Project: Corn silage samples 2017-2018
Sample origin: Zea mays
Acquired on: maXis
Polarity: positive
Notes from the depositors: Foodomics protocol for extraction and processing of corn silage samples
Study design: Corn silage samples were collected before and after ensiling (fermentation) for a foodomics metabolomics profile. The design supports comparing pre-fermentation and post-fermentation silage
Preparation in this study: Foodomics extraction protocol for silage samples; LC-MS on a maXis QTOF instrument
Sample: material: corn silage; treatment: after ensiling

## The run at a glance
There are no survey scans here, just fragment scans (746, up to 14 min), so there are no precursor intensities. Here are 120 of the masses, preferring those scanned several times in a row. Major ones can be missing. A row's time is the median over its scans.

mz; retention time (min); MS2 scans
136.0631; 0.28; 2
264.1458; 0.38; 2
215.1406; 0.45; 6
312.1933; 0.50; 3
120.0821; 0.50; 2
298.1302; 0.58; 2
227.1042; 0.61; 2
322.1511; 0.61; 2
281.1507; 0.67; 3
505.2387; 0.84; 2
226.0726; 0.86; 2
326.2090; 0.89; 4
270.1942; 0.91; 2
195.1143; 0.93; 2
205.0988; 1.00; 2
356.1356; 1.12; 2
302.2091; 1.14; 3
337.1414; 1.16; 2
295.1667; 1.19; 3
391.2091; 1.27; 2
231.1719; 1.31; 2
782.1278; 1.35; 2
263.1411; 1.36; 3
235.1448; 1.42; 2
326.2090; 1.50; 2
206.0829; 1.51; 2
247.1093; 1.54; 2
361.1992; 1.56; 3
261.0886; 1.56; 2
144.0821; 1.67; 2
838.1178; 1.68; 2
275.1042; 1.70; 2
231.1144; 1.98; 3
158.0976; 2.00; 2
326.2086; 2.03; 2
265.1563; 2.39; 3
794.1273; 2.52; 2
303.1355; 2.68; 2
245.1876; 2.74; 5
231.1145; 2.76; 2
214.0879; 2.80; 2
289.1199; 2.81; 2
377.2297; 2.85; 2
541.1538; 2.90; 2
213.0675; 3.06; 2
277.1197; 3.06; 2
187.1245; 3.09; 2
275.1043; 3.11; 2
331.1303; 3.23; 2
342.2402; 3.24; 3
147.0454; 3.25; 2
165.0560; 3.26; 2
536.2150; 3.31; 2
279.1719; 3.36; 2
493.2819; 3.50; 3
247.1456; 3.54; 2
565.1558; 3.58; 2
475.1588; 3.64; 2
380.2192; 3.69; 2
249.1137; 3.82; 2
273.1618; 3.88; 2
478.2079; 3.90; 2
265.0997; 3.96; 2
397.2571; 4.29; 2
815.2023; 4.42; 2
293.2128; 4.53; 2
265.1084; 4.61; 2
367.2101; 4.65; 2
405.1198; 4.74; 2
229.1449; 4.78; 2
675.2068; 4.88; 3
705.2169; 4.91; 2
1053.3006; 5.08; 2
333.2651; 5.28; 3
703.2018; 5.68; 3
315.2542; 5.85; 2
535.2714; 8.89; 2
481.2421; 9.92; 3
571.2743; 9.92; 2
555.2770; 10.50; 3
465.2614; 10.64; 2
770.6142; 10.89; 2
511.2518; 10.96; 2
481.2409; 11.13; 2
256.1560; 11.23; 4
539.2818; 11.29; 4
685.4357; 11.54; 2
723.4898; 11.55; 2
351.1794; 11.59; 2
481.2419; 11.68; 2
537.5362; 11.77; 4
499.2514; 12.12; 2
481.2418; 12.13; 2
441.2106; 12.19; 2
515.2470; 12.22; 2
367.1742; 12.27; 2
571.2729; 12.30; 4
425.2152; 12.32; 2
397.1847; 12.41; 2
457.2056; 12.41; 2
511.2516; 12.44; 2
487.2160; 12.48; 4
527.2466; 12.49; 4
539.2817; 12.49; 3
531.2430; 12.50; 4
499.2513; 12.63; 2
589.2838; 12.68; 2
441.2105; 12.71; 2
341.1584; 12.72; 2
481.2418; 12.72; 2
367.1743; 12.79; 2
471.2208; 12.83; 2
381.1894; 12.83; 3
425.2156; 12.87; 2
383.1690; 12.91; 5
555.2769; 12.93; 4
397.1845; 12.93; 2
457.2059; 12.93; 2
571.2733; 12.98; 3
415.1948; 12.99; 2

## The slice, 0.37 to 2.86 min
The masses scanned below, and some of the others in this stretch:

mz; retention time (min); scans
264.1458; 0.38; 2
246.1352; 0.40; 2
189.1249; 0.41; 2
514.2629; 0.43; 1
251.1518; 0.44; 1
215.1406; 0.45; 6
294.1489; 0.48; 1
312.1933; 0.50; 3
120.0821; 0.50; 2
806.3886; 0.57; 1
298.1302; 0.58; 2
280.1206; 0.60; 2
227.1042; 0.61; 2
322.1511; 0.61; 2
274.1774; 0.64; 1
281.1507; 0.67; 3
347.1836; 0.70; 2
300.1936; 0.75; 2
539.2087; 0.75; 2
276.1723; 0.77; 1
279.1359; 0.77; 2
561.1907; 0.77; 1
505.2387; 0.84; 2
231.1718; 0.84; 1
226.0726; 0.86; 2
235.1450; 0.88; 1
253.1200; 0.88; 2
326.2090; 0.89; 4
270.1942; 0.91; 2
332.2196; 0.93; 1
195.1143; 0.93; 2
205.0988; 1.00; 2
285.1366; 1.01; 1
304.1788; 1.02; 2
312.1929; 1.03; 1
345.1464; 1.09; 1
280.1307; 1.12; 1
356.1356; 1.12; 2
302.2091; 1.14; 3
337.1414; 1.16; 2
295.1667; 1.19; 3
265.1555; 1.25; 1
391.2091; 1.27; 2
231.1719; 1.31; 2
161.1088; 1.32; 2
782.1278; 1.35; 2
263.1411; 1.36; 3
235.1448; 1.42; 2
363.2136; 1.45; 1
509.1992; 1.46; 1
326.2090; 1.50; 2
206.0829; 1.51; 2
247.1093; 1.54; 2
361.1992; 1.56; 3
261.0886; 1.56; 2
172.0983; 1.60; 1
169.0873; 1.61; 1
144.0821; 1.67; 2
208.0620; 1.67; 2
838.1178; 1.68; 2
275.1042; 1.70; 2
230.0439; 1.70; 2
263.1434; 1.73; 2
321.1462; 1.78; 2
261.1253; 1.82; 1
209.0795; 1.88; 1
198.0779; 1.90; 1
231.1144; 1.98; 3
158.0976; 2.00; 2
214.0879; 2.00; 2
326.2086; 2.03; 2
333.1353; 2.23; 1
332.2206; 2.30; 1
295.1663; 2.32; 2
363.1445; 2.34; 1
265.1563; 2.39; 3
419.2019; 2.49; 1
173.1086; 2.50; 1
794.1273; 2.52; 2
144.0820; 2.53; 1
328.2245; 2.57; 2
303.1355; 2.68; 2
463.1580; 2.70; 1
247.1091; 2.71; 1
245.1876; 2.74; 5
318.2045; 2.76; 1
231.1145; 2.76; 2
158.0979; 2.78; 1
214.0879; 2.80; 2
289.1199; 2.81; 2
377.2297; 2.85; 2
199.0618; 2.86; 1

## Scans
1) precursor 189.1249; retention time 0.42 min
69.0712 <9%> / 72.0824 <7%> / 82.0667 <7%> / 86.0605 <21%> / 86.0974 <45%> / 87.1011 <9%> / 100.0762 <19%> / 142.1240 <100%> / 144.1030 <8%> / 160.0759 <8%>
C8H17N2O3+; most likely C8H16N2O3 as [M+H]+. No structure assigned.

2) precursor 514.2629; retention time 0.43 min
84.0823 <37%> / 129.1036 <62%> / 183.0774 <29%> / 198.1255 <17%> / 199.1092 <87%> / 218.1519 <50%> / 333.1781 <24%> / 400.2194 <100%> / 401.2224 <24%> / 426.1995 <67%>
Fragments with one fitting formula: 84.0823 C5H10N+. Formula candidates: C24H40N3O7S+, score 0.15. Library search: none.

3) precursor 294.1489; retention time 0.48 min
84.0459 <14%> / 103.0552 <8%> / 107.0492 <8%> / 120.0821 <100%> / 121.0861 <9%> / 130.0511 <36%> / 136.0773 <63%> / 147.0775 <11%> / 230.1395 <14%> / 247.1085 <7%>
[M+H]+ of C14H19N3O4; probably Phe-Gln, NC(=O)CCC(NC(=O)C(N)Cc1ccccc1)C(=O)O or a near isomer.
Fragment ions:
84.0459: C4H6NO+
103.0552: C8H7+
107.0492: C7H7O+
120.0821: C8H10N+
130.0511: C5H8NO3+
136.0773: C8H10NO+
147.0775: C5H11N2O3+
247.1085: C13H15N2O3+ (loss of CH5NO)

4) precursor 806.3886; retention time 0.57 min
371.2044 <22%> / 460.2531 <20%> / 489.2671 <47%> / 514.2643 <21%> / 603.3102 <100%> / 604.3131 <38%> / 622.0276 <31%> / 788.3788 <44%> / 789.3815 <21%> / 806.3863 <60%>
Losses from the precursor: H2O to 788.3788, C8H13NO5 to 603.3102. No formula scored well. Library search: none.

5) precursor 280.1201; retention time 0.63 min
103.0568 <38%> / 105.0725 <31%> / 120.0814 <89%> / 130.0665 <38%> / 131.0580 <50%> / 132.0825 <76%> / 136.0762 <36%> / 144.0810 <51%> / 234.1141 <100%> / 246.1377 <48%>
C14H18NO5+; most likely C14H17NO5 as [M+H]+. No structure assigned.
Fragment ions:
103.0568: C8H7+
120.0814: C8H10N+
130.0665: C9H8N+
132.0825: C9H10N+
136.0762: C8H10NO+
144.0810: C10H10N+
234.1141: C13H16NO3+ (loss of CH2O2)

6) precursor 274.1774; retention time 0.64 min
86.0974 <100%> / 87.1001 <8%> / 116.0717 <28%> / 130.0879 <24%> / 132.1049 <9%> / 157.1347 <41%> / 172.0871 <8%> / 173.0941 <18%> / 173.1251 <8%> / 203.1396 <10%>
C12H24N3O4+; most likely C12H23N3O4 as [M+H]+. No structure assigned. Likely class: Carboxylic acids and derivatives.
Fragment ions:
86.0974: C5H12N+
116.0717: C5H10NO2+
130.0879: C6H12NO2+
157.1347: C8H17N2O+
172.0871: C10H10N3+
173.0941: C7H13N2O3+
203.1396: C9H19N2O3+ (loss of C3H5NO)
Possible structures for C12H23N3O4 [M+H]+ (probability):
Ala-Ile-Ala, CCC(C)C(NC(=O)C(C)N)C(=O)NC(C)C(=O)O 34%
Leu-Ala-Ala, CC(C)CC(N)C(=O)NC(C)C(=O)NC(C)C(=O)O 8%
Ile-Ala-Ala, CCC(C)C(N)C(=O)NC(C)C(=O)NC(C)C(=O)O 6%
something else 52%

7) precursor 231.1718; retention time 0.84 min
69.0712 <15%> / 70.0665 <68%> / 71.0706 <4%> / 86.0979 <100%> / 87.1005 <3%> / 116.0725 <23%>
Tentatively H-Ile-Val-OH, CCC(C)C(N)C(=O)NC(C(=O)O)C(C)C or a related isomer (C11H22N2O3, [M+H]+).
Fragment ions:
69.0712: C5H9+
70.0665: C4H8N+
86.0979: C5H12N+
116.0725: C5H10NO2+
Possible structures for C11H22N2O3 [M+H]+ (probability):
H-Ile-Val-OH, CCC(C)C(N)C(=O)NC(C(=O)O)C(C)C 11%
Leucylvaline, CC(C)CC(N)C(=O)NC(C(=O)O)C(C)C 9%
something else 80%

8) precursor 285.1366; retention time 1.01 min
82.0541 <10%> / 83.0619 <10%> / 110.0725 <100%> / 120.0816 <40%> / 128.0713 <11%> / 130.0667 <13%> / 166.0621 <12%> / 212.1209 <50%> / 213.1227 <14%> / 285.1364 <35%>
Tentatively CYCLO(-HIS-PHE), O=C1NC(Cc2cnc[nH]2)C(=O)NC1Cc1ccccc1 or a related isomer (C15H16N4O2, [M+H]+).
Fragment ions:
83.0619: C4H7N2+
110.0725: C5H8N3+
120.0816: C8H10N+
128.0713: C6H10NO2+
130.0667: C9H8N+
166.0621: C7H8N3O2+
212.1209: C13H14N3+ (loss of C2H3NO2)
285.1364: C15H17N4O2+ (precursor)

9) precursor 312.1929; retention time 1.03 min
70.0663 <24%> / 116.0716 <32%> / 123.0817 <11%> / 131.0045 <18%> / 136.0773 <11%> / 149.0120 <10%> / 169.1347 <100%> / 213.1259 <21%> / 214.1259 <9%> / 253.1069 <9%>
C15H26N3O4+; most likely C15H25N3O4 as [M+H]+. No structure assigned. Likely class: Carboxylic acids and derivatives.
Fragment ions:
70.0663: C4H8N+
116.0716: C5H10NO2+
123.0817: C8H11O+
136.0773: C8H10NO+
169.1347: C9H17N2O+
213.1259: C10H17N2O3+ (loss of C5H9NO)
214.1259: C14H16NO+
Possible structures for C15H25N3O4 [M+H]+ (probability):
Val-pro-pro, CC(C)C(N)C(=O)N1CCCC1C(=O)N1CCCC1C(=O)O 37%
Pro-Val-Pro, CC(C)C(NC(=O)C1CCCN1)C(=O)N1CCCC1C(=O)O 24%
something else 39%

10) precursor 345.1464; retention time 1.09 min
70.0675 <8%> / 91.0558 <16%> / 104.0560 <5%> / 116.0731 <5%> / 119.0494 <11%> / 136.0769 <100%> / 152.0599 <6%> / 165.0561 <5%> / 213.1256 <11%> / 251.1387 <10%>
[M+H]+ of C18H20N2O5; probably Tyr-Tyr, NC(Cc1ccc(O)cc1)C(=O)NC(Cc1ccc(O)cc1)C(=O)O or a near isomer.
Fragment ions:
91.0558: C7H7+
116.0731: C5H10NO2+
119.0494: C8H7O+
136.0769: C8H10NO+
165.0561: C9H9O3+
213.1256: C10H17N2O3+

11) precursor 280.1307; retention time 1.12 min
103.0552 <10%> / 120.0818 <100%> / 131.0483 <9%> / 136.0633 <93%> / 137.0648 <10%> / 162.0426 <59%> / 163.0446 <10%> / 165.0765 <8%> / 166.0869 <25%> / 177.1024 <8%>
Formula candidates: C13H18N3O4+, score 0.55. The first would be C13H17N3O4 as [M+H]+. If C13H18N3O4+: assigned product ions: 177.1024 C10H13N2O+, 166.0869 C9H12NO2+, 136.0633 C4H10NO4+, 120.0818 C8H10N+, 103.0552 C8H7+. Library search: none.

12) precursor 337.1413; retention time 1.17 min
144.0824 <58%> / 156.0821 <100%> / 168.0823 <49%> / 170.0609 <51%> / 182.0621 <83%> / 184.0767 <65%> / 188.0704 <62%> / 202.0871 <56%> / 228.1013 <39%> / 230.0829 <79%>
Formula candidates: C16H21N2O6+, score 0.65. The first would be C16H20N2O6 as [M+H]+. If C16H21N2O6+: assigned product ions: 230.0829 C13H12NO3+, 202.0871 C12H12NO2+, 184.0767 C12H10NO+, 182.0621 C12H8NO+, 170.0609 C11H8NO+, 168.0823 C12H10N+, 156.0821 C11H10N+, 144.0824 C10H10N+. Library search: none. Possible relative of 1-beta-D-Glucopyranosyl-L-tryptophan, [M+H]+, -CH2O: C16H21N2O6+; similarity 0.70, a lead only.

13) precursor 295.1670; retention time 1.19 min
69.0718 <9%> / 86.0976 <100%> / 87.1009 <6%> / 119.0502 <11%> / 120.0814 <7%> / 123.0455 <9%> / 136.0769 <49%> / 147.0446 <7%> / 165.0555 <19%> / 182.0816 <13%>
Tentatively H-Leu-Tyr-OH, CC(C)CC(N)C(=O)NC(Cc1ccc(O)cc1)C(=O)O or a related isomer (C15H22N2O4, [M+H]+).
Fragment ions:
69.0718: C5H9+
86.0976: C5H12N+
119.0502: C8H7O+
120.0814: C8H10N+
123.0455: C7H7O2+
136.0769: C8H10NO+
147.0446: C9H7O2+
165.0555: C9H9O3+
182.0816: C9H12NO3+

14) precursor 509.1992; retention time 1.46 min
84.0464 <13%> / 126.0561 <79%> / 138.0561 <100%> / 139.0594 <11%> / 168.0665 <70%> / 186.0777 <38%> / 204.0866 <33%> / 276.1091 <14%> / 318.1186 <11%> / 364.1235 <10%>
Fragments with one fitting formula: 84.0464 C4H6NO+. No formula scored well. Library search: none.

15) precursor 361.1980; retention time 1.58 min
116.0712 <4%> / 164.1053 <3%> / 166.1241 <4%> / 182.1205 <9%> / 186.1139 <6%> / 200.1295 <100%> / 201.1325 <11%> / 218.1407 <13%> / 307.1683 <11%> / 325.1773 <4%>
Composition C16H29N2O7+; not identified further.
Fragment ions:
166.1241: C10H16NO+
182.1205: C10H16NO2+
186.1139: C9H16NO3+
200.1295: C10H18NO3+
218.1407: C10H20NO4+
307.1683: C16H23N2O4+ (loss of 3 H2O)
325.1773: C16H25N2O5+ (loss of 2 H2O)

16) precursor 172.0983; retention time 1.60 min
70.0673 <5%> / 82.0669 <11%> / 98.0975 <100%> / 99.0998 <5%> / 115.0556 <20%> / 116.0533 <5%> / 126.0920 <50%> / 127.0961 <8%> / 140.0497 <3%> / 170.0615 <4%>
C8H14NO3+; most likely C8H13NO3 as [M+H]+. No structure assigned.
Fragment ions:
70.0673: C4H8N+
82.0669: C5H8N+ (loss of C3H6O3)
98.0975: C6H12N+ (loss of C2H2O3)
126.0920: C7H12NO+ (loss of CH2O2)

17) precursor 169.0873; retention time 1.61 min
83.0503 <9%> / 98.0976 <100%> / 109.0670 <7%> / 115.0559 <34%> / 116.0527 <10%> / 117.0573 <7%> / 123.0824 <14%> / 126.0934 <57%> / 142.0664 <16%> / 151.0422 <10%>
Best ion formula, uncertain: C9H13O3+. The call may need more than this one scan. Much of the strong signal is not assigned to this ion.

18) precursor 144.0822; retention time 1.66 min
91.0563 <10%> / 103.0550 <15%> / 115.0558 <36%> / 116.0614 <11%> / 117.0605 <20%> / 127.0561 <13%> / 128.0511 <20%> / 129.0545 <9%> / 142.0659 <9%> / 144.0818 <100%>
Composition C10H10N+; not identified further.
Fragment ions:
91.0563: C7H7+ (loss of C3H3N)
103.0550: C8H7+ (loss of C2H3N)
115.0558: C9H7+ (loss of CH3N)
127.0561: C10H7+ (loss of NH3)
128.0511: C9H6N+ (loss of CH4)
144.0818: C10H10N+ (precursor)

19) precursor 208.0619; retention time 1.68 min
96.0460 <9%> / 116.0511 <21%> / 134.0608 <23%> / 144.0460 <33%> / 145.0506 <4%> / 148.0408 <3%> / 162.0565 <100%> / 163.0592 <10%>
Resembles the [M+H]+ spectrum of 2-oxo-1,2,3,4-tetrahydroquinoline-4-carboxylic acid (O=C1CC(C(=O)O)c2ccccc2N1, m/z 192.0655); the precursor differs by +O. So [M+H]+ of C10H9NO4. The formula is firmer than the structure.
Fragment ions:
134.0608: C8H8NO+ (loss of C2H2O3)
144.0460: C9H6NO+ (loss of CH2O2 + H2O)
148.0408: C8H6NO2+ (loss of C2H4O2)
162.0565: C9H8NO2+ (loss of CH2O2)

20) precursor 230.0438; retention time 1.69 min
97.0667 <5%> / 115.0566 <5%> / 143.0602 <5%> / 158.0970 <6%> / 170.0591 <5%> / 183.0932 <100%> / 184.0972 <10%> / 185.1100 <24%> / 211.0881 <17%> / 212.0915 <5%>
Elutes with scan 19, and together they fit one molecule, C10H9NO4, as [M+H]+ there and [M+Na]+ here. The ion is then C10H9NNaO4+.

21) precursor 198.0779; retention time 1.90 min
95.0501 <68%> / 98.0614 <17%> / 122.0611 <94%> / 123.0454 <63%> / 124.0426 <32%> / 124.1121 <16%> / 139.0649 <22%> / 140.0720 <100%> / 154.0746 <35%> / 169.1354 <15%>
C9H12NO4+; most likely C9H11NO4 as [M+H]+. No structure assigned.
Fragment ions:
95.0501: C6H7O+
98.0614: C5H8NO+
122.0611: C7H8NO+ (loss of C2H4O3)
123.0454: C7H7O2+ (loss of C2H5NO2)
140.0720: C7H10NO2+ (loss of C2H2O2)

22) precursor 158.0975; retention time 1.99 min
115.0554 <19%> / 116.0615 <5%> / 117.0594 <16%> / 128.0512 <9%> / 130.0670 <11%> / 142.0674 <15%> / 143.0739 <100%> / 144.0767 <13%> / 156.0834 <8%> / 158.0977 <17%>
Composition C11H12N+; not identified further. Possibly formed in the source.
Fragment ions:
115.0554: C9H7+ (loss of C2H5N)
128.0512: C9H6N+ (loss of C2H6)
130.0670: C9H8N+ (loss of C2H4)
142.0674: C10H8N+ (loss of CH4)
158.0977: C11H12N+ (precursor)

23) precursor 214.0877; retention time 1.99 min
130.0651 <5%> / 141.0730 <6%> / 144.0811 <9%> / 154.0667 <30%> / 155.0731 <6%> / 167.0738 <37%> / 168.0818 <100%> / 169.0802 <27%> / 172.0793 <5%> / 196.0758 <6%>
C13H12NO2+; most likely C13H11NO2 as [M+H]+. No structure assigned.
Fragment ions:
130.0651: C9H8N+ (loss of C4H4O2)
144.0811: C10H10N+ (loss of C3H2O2)
154.0667: C11H8N+ (loss of C2H4O2)
168.0818: C12H10N+ (loss of CH2O2)
196.0758: C13H10NO+ (loss of H2O)
Possible structures for C13H11NO2 [M+H]+ (probability):
5-(1H-indol-3-yl)penta-2,4-dienoic acid, O=C(O)C=CC=Cc1c[nH]c2ccccc12 7%
2-(3H-pyrrolo[1,2-a]indol-3-yl)acetic acid, O=C(O)CC1C=Cn2c1cc1ccccc12 5%
something else 88%

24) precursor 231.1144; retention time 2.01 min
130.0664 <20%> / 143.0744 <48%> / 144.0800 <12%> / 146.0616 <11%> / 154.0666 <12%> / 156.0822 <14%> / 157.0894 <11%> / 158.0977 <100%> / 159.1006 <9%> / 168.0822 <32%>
C13H14N2O2, seen as [M+H]+. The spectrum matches Tetrahydroharman-3-carboxylic acid, CC1NC(C(=O)O)Cc2c1[nH]c1ccccc21 (MSI level 2).
Fragment ions:
130.0664: C9H8N+ indolylmethyl (quinolinium)
146.0616: C9H8NO+ (loss of C4H7NO)
154.0666: C11H8N+ (loss of C2H7NO2)
156.0822: C11H10N+ (loss of C2H5NO2)
158.0977: C11H12N+ (loss of C2H3NO2)
168.0822: C12H10N+ (loss of CH5NO2)

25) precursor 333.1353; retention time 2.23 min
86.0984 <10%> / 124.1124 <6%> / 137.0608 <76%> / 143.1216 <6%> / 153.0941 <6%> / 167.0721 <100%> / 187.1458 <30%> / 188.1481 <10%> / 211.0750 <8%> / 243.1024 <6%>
Composition C18H21O6+; not identified further.
Fragment ions:
137.0608: C8H9O2+
167.0721: C9H11O3+
243.1024: C15H15O3+ (loss of C3H6O3)

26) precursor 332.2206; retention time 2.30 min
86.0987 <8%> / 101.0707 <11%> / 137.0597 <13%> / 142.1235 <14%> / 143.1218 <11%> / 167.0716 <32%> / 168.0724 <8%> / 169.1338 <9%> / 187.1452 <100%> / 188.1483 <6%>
Fragments with one fitting formula: 101.0707 C4H9N2O+, 86.0987 C5H12N+. Formula candidates: C15H30N3O5+, score 0.48. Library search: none.

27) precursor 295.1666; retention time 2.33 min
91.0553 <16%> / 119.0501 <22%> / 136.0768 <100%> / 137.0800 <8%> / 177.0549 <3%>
Putatively H-Tyr-Leu-OH (C15H22N2O4, [M+H]+): C(=O)(O)C(CC(C)C)NC(=O)C(N)Cc1ccc(O)cc1 Alternative with the same formula: H-Tyr-Ile-OH (CCC(C)C(NC(=O)C(N)Cc1ccc(O)cc1)C(=O)O).
Fragment ions:
91.0553: C7H7+
119.0501: C8H7O+
136.0768: C8H10NO+

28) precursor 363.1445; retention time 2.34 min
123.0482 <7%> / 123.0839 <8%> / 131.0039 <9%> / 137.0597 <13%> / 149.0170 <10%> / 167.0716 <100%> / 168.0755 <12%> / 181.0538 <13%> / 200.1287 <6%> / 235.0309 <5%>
Best ion formula, uncertain: C19H23O7+.
Fragment ions:
137.0597: C8H9O2+
167.0716: C9H11O3+

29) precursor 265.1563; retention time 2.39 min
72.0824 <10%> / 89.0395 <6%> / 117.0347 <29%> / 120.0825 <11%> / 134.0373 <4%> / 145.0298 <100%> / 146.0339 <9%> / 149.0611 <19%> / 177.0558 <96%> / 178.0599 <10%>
[M+H]+, C14H20N2O3, COc1cc(C=CC(=O)NCCCCN)ccc1O, Feruloylputrescine [level 2].
Fragment ions:
72.0824: C4H10N+ from *CCCCN
89.0395: C7H5+
117.0347: C8H5O+
145.0298: C9H5O2+
149.0611: C9H9O2+ from *C=Cc1ccc(O)c(OC)c1
177.0558: C10H9O3+ feruloyl acylium

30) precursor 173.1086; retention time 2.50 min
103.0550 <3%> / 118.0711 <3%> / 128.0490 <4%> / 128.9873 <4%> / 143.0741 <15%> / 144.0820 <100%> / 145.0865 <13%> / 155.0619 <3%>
Composition C11H13N2+; not identified further.
Fragment ions:
128.0490: C9H6N+ (loss of C2H7N)
144.0820: C10H10N+ (loss of CH3N)

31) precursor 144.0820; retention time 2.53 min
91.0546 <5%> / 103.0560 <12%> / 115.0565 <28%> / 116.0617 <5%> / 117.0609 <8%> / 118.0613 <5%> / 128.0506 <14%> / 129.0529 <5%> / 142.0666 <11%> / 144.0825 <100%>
Composition C10H10N+; not identified further. Possibly formed in the source.
Fragment ions:
91.0546: C7H7+ (loss of C3H3N)
103.0560: C8H7+ (loss of C2H3N)
115.0565: C9H7+ (loss of CH3N)
128.0506: C9H6N+ (loss of CH4)
144.0825: C10H10N+ (precursor)

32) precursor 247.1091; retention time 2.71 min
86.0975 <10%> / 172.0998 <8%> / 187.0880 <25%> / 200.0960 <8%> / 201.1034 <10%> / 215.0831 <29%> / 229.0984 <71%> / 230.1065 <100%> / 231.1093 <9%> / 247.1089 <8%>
C13H15N2O3+; most likely C13H14N2O3 as [M+H]+. No structure assigned.
Fragment ions:
187.0880: C11H11N2O+ (loss of C2H4O2)
201.1034: C12H13N2O+ (loss of CH2O2)
215.0831: C12H11N2O2+ (loss of CH4O)
229.0984: C13H13N2O2+ (loss of H2O)
247.1089: C13H15N2O3+ (precursor)

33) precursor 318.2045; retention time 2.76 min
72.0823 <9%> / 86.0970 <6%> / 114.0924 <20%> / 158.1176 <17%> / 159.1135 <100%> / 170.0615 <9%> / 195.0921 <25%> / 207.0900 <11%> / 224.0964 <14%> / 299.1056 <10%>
C14H28N3O5+; most likely C14H27N3O5 as [M+H]+. No structure assigned.
Fragment ions:
72.0823: C4H10N+
86.0970: C5H12N+
114.0924: C6H12NO+
158.1176: C8H16NO2+
159.1135: C7H15N2O2+
170.0615: C11H8NO+
Possible structures for C14H27N3O5 [M+H]+ (probability):
Ser-Val-Leu, CC(C)CC(NC(=O)C(NC(=O)C(N)CO)C(C)C)C(=O)O 16%
Ser-Val-Ile, CCC(C)C(NC(=O)C(NC(=O)C(N)CO)C(C)C)C(=O)O 9%
something else 75%

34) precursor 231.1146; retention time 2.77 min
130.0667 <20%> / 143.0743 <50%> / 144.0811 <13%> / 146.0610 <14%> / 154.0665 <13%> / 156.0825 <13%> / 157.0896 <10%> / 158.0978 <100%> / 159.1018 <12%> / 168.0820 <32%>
Tetrahydroharman-3-carboxylic acid, C13H14N2O2, [M+H]+, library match (level 2). SMILES N1C(C(=O)O)Cc2c([nH]c3ccccc23)C1C.
Fragment ions:
130.0667: C9H8N+ indolylmethyl (quinolinium)
144.0811: C10H10N+ (loss of C3H5NO2)
146.0610: C9H8NO+ (loss of C4H7NO)
154.0665: C11H8N+ (loss of C2H7NO2)
156.0825: C11H10N+ (loss of C2H5NO2)
158.0978: C11H12N+ (loss of C2H3NO2)
168.0820: C12H10N+ (loss of CH5NO2)

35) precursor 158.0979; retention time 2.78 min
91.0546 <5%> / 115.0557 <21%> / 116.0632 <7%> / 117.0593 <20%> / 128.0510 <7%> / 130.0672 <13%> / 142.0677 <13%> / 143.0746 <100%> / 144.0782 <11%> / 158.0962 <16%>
Composition C11H12N+; not identified further. Possibly formed in the source.
Fragment ions:
91.0546: C7H7+ (loss of C4H5N)
115.0557: C9H7+ (loss of C2H5N)
128.0510: C9H6N+ (loss of C2H6)
130.0672: C9H8N+ (loss of C2H4)
142.0677: C10H8N+ (loss of CH4)
158.0962: C11H12N+ (precursor)

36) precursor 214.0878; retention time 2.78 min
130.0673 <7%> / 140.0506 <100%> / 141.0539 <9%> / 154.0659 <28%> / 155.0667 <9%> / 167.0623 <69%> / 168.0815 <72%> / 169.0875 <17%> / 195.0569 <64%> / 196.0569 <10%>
Comes out with scan 34, and together they fit one molecule, C13H14N2O2, as [M+H]+ there and [M+H-NH3]+ here. The ion is then C13H12NO2+.
Fragment ions:
130.0673: C9H8N+ (loss of C4H4O2)
140.0506: C10H6N+ (loss of C3H6O2)
154.0659: C11H8N+ (loss of C2H4O2)
168.0815: C12H10N+ (loss of CH2O2)

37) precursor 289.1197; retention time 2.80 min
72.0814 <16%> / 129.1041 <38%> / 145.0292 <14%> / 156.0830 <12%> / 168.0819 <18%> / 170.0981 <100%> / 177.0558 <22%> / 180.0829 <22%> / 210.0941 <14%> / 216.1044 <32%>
C15H17N2O4+; most likely C15H16N2O4 as [M+H]+. No structure assigned.
Fragment ions:
72.0814: C4H10N+
145.0292: C9H5O2+
156.0830: C11H10N+
168.0819: C12H10N+
170.0981: C12H12N+
177.0558: C10H9O3+
180.0829: C13H10N+
210.0941: C14H12NO+ (loss of CH5NO3)
216.1044: C13H14NO2+ (loss of C2H3NO2)
Possible structures for C15H16N2O4 [M+H]+ (probability):
O=C(O)CCC1NC(C(=O)O)Cc2c1[nH]c1ccccc21 49%
O=C(O)CCC1(C(=O)O)NCCc2c1[nH]c1ccccc21 9%
something else 42%

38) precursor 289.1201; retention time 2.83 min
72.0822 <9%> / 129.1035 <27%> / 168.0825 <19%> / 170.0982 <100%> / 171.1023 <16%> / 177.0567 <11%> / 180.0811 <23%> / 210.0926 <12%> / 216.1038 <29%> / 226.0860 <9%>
C15H17N2O4+; most likely C15H16N2O4 as [M+H]+. No structure assigned.
Fragment ions:
72.0822: C4H10N+
168.0825: C12H10N+
170.0982: C12H12N+
177.0567: C10H9O3+
180.0811: C13H10N+
210.0926: C14H12NO+ (loss of CH5NO3)
216.1038: C13H14NO2+ (loss of C2H3NO2)
226.0860: C14H12NO2+ (loss of CH5NO2)
Possible structures for C15H16N2O4 [M+H]+ (probability):
O=C(O)CCC1NC(C(=O)O)Cc2c1[nH]c1ccccc21 49%
O=C(O)CCC1(C(=O)O)NCCc2c1[nH]c1ccccc21 9%
something else 42%

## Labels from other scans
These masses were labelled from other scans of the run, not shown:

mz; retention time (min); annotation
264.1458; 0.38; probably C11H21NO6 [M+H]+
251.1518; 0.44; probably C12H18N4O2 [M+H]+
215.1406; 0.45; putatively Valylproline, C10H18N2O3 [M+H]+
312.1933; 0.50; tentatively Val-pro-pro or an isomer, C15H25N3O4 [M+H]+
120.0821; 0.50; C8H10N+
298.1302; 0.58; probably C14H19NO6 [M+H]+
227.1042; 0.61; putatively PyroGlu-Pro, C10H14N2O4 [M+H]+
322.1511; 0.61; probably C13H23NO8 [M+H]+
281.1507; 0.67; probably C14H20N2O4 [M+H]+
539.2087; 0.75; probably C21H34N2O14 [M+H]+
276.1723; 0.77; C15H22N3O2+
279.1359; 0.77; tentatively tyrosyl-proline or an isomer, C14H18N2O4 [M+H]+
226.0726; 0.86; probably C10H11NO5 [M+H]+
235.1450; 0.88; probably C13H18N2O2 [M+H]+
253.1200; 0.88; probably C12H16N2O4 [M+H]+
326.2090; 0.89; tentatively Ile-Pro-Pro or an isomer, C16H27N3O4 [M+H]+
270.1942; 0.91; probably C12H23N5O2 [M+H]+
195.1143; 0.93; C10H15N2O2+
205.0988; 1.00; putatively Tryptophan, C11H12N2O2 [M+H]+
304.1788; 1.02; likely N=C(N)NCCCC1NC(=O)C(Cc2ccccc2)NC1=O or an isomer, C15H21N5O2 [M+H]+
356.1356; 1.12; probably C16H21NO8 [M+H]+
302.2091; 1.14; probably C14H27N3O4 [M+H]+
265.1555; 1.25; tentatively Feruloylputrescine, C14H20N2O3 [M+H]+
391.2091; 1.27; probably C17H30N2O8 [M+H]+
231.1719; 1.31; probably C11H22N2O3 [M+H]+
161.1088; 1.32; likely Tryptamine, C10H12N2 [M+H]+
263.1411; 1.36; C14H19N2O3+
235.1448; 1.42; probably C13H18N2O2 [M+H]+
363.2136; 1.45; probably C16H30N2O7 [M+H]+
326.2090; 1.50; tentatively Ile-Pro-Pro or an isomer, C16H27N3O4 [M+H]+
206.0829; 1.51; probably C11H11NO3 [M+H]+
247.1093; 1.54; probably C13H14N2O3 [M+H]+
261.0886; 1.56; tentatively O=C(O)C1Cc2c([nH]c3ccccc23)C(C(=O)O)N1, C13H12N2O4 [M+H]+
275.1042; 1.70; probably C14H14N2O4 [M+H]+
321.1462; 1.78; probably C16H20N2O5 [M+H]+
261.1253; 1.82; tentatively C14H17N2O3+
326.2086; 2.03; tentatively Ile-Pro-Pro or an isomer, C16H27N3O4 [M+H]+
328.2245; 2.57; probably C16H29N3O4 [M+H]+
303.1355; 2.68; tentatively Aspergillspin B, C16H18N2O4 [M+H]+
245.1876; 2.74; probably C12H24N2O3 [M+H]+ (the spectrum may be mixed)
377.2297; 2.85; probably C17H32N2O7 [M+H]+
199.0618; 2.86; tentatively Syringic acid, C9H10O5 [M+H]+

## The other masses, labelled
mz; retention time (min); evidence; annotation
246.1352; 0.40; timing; probably [M+H-H2O]+ of the molecule that gives 264.1458 (C11H21NO6)
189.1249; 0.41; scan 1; probably C8H16N2O3 [M+H]+
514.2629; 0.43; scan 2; no label
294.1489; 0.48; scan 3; likely Phe-Gln or an isomer, C14H19N3O4 [M+H]+
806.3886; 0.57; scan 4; no label
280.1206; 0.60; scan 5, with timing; probably [M+H-H2O]+ of the molecule that gives 298.1302 (C14H19NO6)
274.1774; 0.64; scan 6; probably C12H23N3O4 [M+H]+
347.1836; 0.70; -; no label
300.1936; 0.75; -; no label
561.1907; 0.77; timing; probably [M+Na]+ of the molecule that gives 539.2087 (C21H34N2O14)
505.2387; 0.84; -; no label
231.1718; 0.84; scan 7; tentatively H-Ile-Val-OH or an isomer, C11H22N2O3 [M+H]+
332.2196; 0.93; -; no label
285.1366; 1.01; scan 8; tentatively CYCLO(-HIS-PHE) or an isomer, C15H16N4O2 [M+H]+
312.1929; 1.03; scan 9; probably C15H25N3O4 [M+H]+
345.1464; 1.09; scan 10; likely Tyr-Tyr or an isomer, C18H20N2O5 [M+H]+
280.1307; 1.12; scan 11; no label
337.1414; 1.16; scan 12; no label
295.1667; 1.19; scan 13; tentatively H-Leu-Tyr-OH or an isomer, C15H22N2O4 [M+H]+
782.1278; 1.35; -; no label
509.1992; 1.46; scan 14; no label
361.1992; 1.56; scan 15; C16H29N2O7+
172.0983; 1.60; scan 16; probably C8H13NO3 [M+H]+
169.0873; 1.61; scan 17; tentatively C9H13O3+ (the spectrum may be mixed)
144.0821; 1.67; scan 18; C10H10N+
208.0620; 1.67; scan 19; probably C10H9NO4 [M+H]+
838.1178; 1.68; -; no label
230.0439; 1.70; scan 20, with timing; probably [M+Na]+ of the molecule that gives 208.0620 (C10H9NO4)
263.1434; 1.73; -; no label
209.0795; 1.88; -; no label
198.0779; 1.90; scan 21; probably C9H11NO4 [M+H]+
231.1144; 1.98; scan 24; putatively Tetrahydroharman-3-carboxylic acid, C13H14N2O2 [M+H]+
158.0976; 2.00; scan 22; C11H12N+
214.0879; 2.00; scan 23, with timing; probably [M+H-NH3]+ of the molecule that gives 231.1144 (putatively Tetrahydroharman-3-carboxylic acid)
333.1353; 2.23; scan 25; C18H21O6+
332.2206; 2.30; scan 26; no label
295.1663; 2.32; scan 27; putatively H-Tyr-Leu-OH or an isomer, C15H22N2O4 [M+H]+
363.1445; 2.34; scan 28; tentatively C19H23O7+
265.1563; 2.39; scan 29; putatively Feruloylputrescine, C14H20N2O3 [M+H]+
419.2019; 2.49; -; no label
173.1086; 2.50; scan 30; C11H13N2+
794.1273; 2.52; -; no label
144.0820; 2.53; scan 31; C10H10N+
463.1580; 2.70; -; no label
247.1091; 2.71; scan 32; probably C13H14N2O3 [M+H]+
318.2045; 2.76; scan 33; probably C14H27N3O5 [M+H]+
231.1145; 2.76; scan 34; putatively Tetrahydroharman-3-carboxylic acid, C13H14N2O2 [M+H]+
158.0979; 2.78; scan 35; C11H12N+
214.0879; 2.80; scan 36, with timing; probably [M+H-NH3]+ of the molecule that gives 231.1145 (putatively Tetrahydroharman-3-carboxylic acid)
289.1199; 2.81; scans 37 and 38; probably C15H16N2O4 [M+H]+

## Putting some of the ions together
- At 0.38 min, 2 masses probably come from one molecule, C11H21NO6: 264.1458 [M+H]+ and 246.1352 [M+H-H2O]+.
- At 0.58 min, 2 masses probably come from one molecule, C14H19NO6: 298.1302 [M+H]+ and 280.1206 [M+H-H2O]+.
- At 0.75 min, 2 masses probably come from one molecule, C21H34N2O14: 539.2087 [M+H]+ and 561.1907 [M+Na]+.
- At 1.67 min, 2 masses probably come from one molecule, C10H9NO4: 208.0620 [M+H]+ and 230.0439 [M+Na]+.
- At 1.98 min, 2 masses probably come from one molecule, putatively Tetrahydroharman-3-carboxylic acid (C13H14N2O2): 231.1144 [M+H]+ and 214.0879 [M+H-NH3]+.
- At 2.76 min, 2 masses probably come from one molecule, putatively Tetrahydroharman-3-carboxylic acid (C13H14N2O2): 231.1145 [M+H]+ and 214.0879 [M+H-NH3]+.